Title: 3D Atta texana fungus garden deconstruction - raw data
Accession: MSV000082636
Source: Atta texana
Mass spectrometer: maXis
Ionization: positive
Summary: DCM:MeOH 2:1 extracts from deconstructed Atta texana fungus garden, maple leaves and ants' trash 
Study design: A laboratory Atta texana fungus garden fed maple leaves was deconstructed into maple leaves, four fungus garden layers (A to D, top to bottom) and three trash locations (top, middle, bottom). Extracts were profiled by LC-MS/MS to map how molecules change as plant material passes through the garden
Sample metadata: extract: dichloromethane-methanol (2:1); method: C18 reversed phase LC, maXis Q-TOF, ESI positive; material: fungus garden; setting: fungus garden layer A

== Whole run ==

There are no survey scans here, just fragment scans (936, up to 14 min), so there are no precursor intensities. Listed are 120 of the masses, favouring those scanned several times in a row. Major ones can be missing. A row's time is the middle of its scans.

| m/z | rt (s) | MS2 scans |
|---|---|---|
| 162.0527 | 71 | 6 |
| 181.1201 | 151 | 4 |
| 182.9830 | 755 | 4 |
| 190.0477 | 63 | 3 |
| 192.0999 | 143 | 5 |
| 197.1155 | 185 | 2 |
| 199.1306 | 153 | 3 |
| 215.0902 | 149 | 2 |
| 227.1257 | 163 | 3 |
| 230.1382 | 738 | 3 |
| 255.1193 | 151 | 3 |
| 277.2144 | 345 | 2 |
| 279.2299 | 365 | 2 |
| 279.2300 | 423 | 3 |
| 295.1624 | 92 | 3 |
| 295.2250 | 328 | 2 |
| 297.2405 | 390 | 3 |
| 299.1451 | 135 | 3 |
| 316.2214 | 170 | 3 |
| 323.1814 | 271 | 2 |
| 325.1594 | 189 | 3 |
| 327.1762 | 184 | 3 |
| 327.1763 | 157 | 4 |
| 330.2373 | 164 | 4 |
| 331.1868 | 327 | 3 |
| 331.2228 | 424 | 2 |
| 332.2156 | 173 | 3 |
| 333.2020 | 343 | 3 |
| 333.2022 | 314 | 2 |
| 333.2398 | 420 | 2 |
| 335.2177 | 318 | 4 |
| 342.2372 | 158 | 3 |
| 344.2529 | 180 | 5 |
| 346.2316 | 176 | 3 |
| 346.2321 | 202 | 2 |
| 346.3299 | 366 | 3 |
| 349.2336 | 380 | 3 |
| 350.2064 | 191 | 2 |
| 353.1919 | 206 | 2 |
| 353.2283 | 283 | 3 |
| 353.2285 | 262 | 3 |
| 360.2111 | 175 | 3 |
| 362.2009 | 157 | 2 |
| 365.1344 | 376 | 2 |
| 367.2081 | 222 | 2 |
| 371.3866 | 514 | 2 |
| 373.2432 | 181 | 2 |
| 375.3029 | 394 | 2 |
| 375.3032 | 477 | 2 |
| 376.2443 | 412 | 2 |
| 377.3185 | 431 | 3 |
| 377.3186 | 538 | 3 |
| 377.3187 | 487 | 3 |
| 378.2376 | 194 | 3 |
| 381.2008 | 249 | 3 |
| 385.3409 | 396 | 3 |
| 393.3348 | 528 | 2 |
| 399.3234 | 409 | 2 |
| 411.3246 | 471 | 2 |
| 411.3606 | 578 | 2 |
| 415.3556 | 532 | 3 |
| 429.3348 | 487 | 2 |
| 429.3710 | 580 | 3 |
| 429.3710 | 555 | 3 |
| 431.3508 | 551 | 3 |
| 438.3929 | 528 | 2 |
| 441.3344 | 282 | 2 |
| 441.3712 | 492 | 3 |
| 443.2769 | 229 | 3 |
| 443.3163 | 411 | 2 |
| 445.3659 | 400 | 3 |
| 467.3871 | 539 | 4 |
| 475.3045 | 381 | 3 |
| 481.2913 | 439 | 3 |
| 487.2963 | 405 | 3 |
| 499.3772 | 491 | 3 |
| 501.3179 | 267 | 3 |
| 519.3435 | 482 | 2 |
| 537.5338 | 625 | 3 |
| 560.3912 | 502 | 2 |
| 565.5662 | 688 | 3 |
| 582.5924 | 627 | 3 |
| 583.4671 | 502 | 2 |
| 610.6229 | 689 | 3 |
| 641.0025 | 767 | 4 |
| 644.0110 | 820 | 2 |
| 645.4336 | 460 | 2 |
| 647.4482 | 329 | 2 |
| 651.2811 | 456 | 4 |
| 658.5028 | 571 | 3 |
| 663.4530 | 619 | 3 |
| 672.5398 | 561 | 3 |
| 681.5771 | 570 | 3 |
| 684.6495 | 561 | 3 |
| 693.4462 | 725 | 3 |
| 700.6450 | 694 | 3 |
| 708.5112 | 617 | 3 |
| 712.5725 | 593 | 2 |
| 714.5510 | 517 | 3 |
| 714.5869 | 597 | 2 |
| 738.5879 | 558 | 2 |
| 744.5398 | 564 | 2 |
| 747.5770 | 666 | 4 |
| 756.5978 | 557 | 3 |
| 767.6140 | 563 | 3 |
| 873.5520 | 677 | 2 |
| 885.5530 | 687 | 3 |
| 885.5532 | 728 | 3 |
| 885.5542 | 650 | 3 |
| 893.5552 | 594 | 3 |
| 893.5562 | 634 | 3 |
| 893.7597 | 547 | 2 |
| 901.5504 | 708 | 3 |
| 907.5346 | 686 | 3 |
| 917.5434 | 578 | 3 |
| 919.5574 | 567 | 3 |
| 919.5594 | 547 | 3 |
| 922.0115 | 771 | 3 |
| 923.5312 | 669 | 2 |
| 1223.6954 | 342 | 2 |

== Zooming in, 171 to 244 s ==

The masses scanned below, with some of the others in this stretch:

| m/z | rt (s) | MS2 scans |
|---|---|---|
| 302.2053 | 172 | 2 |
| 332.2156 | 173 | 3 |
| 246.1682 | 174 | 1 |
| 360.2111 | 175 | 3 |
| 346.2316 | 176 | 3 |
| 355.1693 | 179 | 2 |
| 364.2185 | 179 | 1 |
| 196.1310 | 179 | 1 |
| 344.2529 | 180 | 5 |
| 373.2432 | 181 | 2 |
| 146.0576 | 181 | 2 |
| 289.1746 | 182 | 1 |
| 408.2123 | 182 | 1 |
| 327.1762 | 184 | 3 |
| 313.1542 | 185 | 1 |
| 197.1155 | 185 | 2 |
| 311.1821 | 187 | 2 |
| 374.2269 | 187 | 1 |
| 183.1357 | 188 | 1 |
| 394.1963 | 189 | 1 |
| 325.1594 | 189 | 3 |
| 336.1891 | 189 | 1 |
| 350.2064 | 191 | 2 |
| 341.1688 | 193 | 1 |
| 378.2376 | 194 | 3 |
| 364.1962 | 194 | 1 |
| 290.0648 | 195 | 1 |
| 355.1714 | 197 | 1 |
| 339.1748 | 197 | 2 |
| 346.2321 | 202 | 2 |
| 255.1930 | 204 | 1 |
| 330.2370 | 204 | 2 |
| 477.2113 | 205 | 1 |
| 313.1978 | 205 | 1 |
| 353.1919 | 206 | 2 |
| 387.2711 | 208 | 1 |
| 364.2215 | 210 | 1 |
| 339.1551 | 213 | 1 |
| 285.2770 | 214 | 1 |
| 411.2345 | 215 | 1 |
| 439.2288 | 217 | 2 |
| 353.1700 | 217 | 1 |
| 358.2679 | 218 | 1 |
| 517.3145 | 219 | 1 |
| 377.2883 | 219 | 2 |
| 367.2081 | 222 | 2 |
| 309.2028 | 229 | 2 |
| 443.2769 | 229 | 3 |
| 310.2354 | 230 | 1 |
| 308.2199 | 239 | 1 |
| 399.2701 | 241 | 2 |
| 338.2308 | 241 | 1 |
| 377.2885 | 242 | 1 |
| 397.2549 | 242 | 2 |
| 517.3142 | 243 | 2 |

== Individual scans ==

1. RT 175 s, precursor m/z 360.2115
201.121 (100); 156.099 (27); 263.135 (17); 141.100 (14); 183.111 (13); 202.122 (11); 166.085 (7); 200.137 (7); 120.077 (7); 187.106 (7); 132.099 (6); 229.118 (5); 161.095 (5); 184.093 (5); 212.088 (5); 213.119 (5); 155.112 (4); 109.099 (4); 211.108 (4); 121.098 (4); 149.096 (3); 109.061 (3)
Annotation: Likely formula C16H29N3O6 ([M+H]+, ion C16H30N3O6+).

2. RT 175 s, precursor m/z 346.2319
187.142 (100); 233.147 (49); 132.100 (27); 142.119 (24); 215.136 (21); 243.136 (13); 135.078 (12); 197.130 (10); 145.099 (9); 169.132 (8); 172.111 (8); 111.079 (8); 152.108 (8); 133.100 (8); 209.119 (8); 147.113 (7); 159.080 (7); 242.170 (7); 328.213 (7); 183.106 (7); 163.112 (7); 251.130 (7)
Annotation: Best ion formula, uncertain: C16H32N3O5+. This scan alone may not settle the call. Some main peaks are unassigned, so the spectrum may be mixed.

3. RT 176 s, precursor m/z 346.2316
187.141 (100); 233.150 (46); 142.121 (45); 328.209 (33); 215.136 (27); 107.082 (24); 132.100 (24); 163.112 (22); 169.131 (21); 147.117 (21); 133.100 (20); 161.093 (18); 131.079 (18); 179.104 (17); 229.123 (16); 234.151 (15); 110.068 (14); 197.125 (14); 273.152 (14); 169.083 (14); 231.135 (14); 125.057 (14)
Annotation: Best ion formula, uncertain: C16H32N3O5+. This scan alone may not settle the call.

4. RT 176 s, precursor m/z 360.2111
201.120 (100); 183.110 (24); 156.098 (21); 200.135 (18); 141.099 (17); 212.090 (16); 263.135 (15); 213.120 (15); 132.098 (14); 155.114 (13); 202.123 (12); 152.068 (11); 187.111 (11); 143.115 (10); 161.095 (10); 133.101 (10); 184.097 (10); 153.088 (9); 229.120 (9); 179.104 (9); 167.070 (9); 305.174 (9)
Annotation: Best ion formula, uncertain: C16H30N3O6+. This scan alone may not settle the call.

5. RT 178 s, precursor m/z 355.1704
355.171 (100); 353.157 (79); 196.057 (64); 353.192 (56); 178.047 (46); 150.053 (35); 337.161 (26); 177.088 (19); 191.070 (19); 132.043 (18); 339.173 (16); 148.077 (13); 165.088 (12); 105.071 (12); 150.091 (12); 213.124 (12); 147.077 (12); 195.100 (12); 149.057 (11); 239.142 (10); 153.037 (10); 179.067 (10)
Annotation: Neutral losses: H2O to 337.161. Fragments with one fitting formula: 150.091 C9H12NO+, 105.071 C8H9+. No confident formula. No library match.

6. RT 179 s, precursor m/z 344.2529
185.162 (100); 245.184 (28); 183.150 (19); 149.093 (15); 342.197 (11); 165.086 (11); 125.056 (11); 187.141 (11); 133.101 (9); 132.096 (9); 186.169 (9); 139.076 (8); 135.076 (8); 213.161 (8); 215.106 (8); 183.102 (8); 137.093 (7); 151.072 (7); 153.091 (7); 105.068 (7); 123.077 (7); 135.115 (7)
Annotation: Likely formula C17H33N3O4 ([M+H]+, ion C17H34N3O4+). Some main peaks are unassigned, so the spectrum may be mixed.

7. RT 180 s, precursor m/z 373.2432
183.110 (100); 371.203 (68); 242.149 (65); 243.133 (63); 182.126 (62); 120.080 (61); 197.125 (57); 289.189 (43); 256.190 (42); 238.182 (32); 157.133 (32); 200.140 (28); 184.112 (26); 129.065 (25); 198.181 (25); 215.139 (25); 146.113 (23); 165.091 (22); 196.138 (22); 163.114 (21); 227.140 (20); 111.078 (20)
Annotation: Fragments with one fitting formula: 129.065 C5H9N2O2+. No confident formula. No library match.

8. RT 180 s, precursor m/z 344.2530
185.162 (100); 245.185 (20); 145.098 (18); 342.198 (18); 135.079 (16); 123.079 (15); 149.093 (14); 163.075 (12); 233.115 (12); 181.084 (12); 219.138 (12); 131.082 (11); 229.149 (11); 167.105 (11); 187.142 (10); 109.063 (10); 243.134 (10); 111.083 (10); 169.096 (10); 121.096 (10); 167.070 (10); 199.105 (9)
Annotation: Composition C17H34N3O4+; not identified further. This scan alone may not settle the call.

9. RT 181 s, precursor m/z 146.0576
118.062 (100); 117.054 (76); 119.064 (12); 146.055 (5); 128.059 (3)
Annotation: Best ion formula, uncertain: C7H9NNaO+. Confidence 0.84.
Annotated peaks: 118.062: C6H9NNa+

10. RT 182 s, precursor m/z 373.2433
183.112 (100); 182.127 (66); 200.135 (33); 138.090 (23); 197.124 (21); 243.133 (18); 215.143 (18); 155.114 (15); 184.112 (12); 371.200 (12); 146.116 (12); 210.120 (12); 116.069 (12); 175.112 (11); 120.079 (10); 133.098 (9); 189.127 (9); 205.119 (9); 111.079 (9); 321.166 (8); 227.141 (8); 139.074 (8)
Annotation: No confident formula. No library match.

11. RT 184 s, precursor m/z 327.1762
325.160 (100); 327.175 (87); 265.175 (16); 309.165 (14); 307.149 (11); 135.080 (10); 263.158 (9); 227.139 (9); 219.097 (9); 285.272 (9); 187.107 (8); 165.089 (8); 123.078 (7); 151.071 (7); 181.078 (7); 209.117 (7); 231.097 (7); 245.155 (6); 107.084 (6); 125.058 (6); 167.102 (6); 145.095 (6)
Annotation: Neutral losses: H2O to 309.165. Tentative formulas, best first: C12H27N2O8+, score 0.16. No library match.

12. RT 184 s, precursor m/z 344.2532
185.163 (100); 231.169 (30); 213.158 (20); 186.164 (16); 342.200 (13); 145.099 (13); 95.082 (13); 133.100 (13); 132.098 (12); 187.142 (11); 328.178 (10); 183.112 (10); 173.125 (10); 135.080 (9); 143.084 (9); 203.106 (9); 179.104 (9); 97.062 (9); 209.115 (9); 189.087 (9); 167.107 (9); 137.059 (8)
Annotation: Best ion formula, uncertain: C17H34N3O4+. This scan alone may not settle the call.

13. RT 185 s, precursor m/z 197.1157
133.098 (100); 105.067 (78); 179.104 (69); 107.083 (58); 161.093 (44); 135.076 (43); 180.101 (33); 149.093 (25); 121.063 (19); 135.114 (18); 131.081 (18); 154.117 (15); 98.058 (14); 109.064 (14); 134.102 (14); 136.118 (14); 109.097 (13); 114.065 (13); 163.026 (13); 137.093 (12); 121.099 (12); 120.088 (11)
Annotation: Best ion formula, uncertain: C9H18NaO3+. This scan alone may not settle the call. Confidence 0.75.
Annotated peaks: 179.104: C9H16NaO2+; 149.093: C8H14NaO+; 137.093: C7H14NaO+; 121.063: C6H10NaO+; 109.064: C7H9O+

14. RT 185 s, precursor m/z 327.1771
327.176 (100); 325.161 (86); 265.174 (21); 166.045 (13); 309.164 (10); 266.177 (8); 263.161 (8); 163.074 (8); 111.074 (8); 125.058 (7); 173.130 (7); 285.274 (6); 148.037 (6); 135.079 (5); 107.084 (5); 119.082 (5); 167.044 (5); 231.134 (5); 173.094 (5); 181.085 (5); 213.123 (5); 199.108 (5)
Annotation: No confident formula. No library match.

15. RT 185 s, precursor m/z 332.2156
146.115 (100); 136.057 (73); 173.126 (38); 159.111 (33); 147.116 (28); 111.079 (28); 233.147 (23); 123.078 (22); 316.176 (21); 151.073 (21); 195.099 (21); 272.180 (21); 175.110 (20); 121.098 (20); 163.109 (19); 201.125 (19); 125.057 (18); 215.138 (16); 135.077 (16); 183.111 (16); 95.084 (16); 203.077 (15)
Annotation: No confident formula. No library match.

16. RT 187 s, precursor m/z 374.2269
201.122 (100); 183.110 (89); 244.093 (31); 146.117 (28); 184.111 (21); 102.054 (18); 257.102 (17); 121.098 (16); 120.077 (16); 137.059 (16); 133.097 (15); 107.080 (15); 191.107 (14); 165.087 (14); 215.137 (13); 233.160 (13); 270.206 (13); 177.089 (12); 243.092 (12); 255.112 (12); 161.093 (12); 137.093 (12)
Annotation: Fragments with one fitting formula: 133.097 C5H13N2O2+. No confident formula. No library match.

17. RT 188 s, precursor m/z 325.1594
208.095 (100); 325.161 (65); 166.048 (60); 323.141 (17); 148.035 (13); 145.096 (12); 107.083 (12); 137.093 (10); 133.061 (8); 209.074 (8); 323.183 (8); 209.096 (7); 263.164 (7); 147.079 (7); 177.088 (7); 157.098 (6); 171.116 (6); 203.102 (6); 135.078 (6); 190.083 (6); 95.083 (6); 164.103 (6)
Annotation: Neutral losses: C6H12O6 to 145.096. Fragments with one fitting formula: 171.116 C13H15+. No confident formula. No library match.

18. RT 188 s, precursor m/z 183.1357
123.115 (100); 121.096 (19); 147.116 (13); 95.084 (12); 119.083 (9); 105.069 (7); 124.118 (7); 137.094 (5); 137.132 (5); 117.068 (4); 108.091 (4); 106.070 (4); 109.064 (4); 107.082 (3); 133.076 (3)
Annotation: Neutral losses: C2H4O2 to 123.115. No confident formula. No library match.

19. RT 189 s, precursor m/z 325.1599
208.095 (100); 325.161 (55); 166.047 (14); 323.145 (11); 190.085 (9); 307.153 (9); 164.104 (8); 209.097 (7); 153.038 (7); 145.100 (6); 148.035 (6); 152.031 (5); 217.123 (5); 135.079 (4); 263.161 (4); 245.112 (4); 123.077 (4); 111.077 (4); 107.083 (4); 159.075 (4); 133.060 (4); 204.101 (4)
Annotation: Best ion formula, uncertain: C15H26NaO6+. This scan alone may not settle the call. Confidence 0.83.
Annotated peaks: 325.161: precursor; 263.161: C14H24NaO3+; 135.079: C7H12NaO+; 111.077: C5H12NaO+

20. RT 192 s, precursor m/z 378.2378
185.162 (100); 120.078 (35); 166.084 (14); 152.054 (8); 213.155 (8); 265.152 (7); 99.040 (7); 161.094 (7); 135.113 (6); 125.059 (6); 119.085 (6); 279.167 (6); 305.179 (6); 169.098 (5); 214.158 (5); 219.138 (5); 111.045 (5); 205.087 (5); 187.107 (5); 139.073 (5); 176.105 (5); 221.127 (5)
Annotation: Likely formula C20H31N3O4 ([M+H]+, ion C20H32N3O4+). Some main peaks are unassigned, so the spectrum may be mixed.

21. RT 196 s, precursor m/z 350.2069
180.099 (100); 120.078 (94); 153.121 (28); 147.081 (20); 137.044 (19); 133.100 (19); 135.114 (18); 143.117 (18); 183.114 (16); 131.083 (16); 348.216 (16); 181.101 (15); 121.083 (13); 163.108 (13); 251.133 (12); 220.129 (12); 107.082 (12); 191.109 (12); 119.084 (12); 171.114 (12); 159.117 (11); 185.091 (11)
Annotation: Best ion formula, uncertain: C18H28N3O4+.

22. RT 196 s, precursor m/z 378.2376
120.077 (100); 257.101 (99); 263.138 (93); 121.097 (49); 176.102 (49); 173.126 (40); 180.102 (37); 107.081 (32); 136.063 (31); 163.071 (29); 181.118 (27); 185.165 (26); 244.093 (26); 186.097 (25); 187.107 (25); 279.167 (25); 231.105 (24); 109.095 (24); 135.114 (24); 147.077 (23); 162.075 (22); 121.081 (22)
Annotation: Best ion formula, uncertain: C20H32N3O4+. This scan alone may not settle the call. Confidence 0.78.
Possible structures for C20H31N3O4 [M+H]+ (probability): Val-Ile-Phe, CCC(C)C(NC(=O)C(N)C(C)C)C(=O)NC(Cc1ccccc1)C(=O)O (13%); Ile-Val-Phe, CCC(C)C(N)C(=O)NC(C(=O)NC(Cc1ccccc1)C(=O)O)C(C)C (9%); Val-Leu-Phe, CC(C)CC(NC(=O)C(N)C(C)C)C(=O)NC(Cc1ccccc1)C(=O)O (6%); Leu-Val-Phe, CC(C)CC(N)C(=O)NC(C(=O)NC(Cc1ccccc1)C(=O)O)C(C)C (3%); other (69%)
Annotated peaks: 263.138: C14H19N2O3+; 231.105: C17H13N+•; 187.107: C8H15N2O3+; 185.165: C10H21N2O+; 181.118: C6H17N2O4+; 180.102: C10H14NO2+; 176.102: C6H14N3O3+; 163.071: C5H11N2O4+; 136.063: C7H8N2O+•; 121.097: C4H13N2O2+; 120.077: C3H10N3O2+; 107.081: C3H11N2O2+

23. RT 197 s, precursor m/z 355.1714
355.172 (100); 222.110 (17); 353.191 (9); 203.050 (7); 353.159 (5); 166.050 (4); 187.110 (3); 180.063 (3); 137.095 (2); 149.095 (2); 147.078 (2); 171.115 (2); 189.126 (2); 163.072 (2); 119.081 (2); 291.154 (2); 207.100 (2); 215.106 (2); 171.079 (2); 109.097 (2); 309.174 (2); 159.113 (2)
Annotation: Best ion formula, uncertain: C16H28NaO7+. The call may need more than this one scan.

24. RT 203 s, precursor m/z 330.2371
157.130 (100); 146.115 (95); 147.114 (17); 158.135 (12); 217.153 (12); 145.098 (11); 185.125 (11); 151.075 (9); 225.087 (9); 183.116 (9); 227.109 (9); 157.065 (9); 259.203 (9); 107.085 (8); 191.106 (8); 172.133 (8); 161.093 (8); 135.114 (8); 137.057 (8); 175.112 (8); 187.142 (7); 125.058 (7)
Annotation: Best ion formula, uncertain: C16H32N3O4+. This scan alone may not settle the call. Some main peaks are unassigned, so the spectrum may be mixed.

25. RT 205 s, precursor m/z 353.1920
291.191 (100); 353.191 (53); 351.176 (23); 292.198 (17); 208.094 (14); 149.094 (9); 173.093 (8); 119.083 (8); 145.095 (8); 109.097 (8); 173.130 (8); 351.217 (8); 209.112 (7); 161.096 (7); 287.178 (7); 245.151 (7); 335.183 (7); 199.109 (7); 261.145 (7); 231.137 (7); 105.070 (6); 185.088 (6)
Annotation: Fragments with one fitting formula: 105.070 C8H9+. Tentative formulas, best first: C14H29N2O8+, score 0.25. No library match.

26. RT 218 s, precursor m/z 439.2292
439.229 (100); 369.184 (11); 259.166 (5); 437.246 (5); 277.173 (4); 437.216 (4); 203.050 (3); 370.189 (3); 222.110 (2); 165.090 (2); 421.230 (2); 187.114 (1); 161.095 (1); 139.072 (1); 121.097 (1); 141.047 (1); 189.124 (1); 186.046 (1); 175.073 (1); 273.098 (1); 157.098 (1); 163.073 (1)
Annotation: Best ion formula, uncertain: C21H36NaO8+.

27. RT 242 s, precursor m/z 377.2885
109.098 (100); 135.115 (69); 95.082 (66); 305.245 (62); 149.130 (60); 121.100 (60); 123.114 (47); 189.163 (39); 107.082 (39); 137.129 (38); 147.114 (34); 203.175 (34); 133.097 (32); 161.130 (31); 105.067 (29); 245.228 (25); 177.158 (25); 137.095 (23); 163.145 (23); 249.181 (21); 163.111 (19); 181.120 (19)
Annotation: Best ion formula, uncertain: C20H41O6+. Another ion of the same compound would help confirm this. Some main peaks are unassigned, so the spectrum may be mixed.

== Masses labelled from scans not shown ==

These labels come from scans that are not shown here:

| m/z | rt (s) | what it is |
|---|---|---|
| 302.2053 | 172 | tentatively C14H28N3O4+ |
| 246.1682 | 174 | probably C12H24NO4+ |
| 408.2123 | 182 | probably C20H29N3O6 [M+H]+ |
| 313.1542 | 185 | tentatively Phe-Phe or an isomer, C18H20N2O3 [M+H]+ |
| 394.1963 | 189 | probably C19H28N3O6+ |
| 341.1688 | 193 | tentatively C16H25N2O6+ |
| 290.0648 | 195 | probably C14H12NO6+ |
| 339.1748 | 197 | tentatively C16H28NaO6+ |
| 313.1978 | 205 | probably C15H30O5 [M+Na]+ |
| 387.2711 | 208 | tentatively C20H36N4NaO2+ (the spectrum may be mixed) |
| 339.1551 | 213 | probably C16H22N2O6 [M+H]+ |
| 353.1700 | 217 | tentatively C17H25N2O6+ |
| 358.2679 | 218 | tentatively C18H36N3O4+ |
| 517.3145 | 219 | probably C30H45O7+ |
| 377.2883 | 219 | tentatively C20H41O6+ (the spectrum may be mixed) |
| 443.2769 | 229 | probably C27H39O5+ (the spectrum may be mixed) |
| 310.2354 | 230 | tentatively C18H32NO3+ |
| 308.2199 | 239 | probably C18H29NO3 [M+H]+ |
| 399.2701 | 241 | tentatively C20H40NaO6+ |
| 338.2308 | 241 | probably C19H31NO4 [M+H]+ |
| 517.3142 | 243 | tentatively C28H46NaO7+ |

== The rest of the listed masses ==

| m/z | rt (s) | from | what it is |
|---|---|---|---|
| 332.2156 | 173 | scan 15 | not assigned |
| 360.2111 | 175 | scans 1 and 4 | probably C16H29N3O6 [M+H]+ |
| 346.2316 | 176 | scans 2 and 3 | tentatively C16H32N3O5+ (the spectrum may be mixed) |
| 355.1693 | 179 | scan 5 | not assigned |
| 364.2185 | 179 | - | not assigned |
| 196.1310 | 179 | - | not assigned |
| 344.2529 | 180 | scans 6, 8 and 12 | probably C17H33N3O4 [M+H]+ (the spectrum may be mixed) |
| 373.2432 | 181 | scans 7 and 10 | not assigned |
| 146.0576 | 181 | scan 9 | tentatively C7H9NNaO+ |
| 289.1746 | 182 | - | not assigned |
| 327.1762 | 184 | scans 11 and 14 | not assigned |
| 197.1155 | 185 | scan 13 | tentatively C9H18NaO3+ |
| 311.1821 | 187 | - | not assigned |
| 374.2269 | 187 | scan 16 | not assigned |
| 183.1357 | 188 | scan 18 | not assigned |
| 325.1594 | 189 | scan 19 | tentatively C15H26NaO6+ |
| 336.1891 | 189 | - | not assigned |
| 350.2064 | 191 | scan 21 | tentatively C18H28N3O4+ |
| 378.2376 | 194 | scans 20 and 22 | probably C20H31N3O4 [M+H]+ (the spectrum may be mixed) |
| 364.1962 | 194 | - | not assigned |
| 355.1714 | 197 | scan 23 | tentatively C16H28NaO7+ |
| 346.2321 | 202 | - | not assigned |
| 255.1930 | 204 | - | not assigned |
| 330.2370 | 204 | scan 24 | tentatively C16H32N3O4+ (the spectrum may be mixed) |
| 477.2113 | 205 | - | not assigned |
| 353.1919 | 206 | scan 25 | not assigned |
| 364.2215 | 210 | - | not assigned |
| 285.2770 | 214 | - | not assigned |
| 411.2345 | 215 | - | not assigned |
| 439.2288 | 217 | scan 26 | tentatively C21H36NaO8+ |
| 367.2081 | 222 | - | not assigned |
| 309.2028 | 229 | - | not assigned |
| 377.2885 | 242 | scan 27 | tentatively C20H41O6+ (the spectrum may be mixed) |
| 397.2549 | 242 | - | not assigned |